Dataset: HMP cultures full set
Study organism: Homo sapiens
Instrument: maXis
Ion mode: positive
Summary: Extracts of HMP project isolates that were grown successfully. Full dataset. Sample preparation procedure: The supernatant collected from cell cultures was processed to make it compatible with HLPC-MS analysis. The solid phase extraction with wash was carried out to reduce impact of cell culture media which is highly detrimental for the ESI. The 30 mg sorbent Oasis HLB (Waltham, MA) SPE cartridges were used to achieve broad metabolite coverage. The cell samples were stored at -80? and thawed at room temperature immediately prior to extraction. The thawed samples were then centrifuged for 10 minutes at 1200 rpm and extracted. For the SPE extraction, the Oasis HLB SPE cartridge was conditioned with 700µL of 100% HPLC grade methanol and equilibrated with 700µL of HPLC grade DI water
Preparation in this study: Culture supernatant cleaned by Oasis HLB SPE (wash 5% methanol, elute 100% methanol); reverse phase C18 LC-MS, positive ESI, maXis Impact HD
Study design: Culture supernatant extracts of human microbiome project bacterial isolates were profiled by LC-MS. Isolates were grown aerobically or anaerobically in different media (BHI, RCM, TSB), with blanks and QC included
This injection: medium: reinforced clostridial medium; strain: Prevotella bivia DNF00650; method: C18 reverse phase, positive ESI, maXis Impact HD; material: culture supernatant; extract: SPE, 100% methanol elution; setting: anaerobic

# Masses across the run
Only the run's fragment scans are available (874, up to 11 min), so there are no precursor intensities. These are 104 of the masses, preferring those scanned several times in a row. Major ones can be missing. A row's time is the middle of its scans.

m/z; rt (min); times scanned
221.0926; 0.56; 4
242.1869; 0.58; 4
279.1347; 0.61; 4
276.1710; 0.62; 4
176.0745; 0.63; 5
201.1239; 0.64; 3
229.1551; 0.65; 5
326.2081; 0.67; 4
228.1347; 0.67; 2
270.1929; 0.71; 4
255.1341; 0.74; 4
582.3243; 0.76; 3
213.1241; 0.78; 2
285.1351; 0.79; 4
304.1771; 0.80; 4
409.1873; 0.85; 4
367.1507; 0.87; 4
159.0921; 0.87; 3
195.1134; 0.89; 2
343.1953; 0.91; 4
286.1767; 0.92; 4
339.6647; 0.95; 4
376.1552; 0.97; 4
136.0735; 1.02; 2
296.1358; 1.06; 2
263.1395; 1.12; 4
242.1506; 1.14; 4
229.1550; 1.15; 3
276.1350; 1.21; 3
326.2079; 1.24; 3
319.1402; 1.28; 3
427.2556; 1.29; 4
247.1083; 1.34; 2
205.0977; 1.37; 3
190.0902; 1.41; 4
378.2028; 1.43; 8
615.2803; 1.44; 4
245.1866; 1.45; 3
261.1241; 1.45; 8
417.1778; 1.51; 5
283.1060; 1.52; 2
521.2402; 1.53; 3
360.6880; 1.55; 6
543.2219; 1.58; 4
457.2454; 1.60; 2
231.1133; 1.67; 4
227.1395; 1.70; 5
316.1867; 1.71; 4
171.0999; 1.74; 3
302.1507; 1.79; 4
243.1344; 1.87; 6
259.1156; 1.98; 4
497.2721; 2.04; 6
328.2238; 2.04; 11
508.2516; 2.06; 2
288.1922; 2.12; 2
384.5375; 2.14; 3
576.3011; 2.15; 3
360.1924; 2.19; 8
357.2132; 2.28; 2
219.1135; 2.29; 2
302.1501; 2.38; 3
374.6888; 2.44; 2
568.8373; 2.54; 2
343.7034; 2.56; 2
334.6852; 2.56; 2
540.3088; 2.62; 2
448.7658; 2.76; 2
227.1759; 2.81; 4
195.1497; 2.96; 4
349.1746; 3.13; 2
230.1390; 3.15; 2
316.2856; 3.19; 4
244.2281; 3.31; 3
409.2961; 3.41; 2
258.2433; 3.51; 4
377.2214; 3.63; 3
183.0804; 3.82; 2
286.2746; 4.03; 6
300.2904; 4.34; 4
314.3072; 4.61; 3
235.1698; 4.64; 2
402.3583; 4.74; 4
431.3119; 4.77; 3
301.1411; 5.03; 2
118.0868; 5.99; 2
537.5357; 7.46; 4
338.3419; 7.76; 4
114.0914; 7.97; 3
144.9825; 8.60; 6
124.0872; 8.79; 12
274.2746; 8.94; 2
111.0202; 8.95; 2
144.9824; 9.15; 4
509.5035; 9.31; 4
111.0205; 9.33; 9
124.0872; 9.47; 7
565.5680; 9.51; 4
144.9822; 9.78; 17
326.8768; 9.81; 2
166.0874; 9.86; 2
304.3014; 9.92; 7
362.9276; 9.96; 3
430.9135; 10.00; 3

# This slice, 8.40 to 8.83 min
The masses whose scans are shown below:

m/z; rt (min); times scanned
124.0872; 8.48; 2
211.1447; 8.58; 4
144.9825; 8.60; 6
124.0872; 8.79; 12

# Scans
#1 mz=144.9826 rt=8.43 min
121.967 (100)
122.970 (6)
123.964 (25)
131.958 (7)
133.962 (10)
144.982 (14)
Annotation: Likely inorganic or metal-containing ion.

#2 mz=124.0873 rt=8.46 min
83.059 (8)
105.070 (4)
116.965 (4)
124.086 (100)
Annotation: Tentative composition C6H10N3+.

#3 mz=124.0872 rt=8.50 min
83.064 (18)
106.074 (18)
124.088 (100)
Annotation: The ion is C6H10N3+. This scan alone may not settle the call.

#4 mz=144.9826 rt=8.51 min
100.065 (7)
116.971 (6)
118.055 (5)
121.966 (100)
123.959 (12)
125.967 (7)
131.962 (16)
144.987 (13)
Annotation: Likely inorganic or metal-containing ion.

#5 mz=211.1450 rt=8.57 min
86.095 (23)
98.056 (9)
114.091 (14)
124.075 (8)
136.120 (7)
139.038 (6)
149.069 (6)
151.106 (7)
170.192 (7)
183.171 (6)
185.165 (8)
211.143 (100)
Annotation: Tentative composition C11H19N2O2+.

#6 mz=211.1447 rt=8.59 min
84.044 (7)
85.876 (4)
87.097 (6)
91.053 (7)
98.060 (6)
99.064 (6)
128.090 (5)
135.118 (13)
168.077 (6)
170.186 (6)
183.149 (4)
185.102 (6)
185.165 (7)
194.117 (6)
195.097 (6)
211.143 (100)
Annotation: The ion is C11H19N2O2+. This scan alone may not settle the call.

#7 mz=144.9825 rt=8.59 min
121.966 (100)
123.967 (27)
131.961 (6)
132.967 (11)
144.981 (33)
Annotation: Tentative composition C2H7ClO3P+. This scan alone may not settle the call. Some main peaks are unassigned, so the spectrum may be mixed.

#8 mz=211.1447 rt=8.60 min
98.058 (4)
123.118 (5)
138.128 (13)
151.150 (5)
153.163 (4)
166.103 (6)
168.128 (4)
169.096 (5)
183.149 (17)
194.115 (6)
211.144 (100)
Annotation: Likely formula C11H18N2O2 ([M+H]+, ion C11H19N2O2+). Class: Carboxylic acids and derivatives.
Peak assignments: 211.144 = precursor; 183.149 = C10H19N2O+; 169.096 = C8H13N2O2+; 138.128 = C9H16N+
Chance of each structure for C11H18N2O2 [M+H]+: Cyclo(proline-leucine), CC(C)CC1NC(=O)C2CCCN2C1=O (0.37); CCCCC1NC(=O)C2CCCN2C1=O (0.04); something else (0.59)

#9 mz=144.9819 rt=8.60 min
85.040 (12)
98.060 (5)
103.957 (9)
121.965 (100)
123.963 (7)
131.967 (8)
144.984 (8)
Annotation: Likely inorganic or metal-containing ion.

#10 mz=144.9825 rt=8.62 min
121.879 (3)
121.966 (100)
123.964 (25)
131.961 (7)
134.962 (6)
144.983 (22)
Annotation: Likely inorganic or metal-containing ion.

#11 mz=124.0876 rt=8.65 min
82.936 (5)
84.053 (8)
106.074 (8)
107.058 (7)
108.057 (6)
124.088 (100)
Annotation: Tentative composition C6H10N3+.

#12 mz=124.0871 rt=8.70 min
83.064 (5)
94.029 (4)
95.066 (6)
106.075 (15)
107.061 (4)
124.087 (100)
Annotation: The ion is C6H10N3+.

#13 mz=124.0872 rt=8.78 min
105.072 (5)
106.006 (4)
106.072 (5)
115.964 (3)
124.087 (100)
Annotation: Tentative composition C6H10N3+.

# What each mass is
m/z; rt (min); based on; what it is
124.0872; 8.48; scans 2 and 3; tentatively C6H10N3+
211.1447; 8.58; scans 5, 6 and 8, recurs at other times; probably C11H18N2O2 [M+H]+ (perhaps background, or a peak's tail)
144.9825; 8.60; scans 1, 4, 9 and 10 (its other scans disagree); probably an inorganic or metal-containing ion
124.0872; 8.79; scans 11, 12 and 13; tentatively C6H10N3+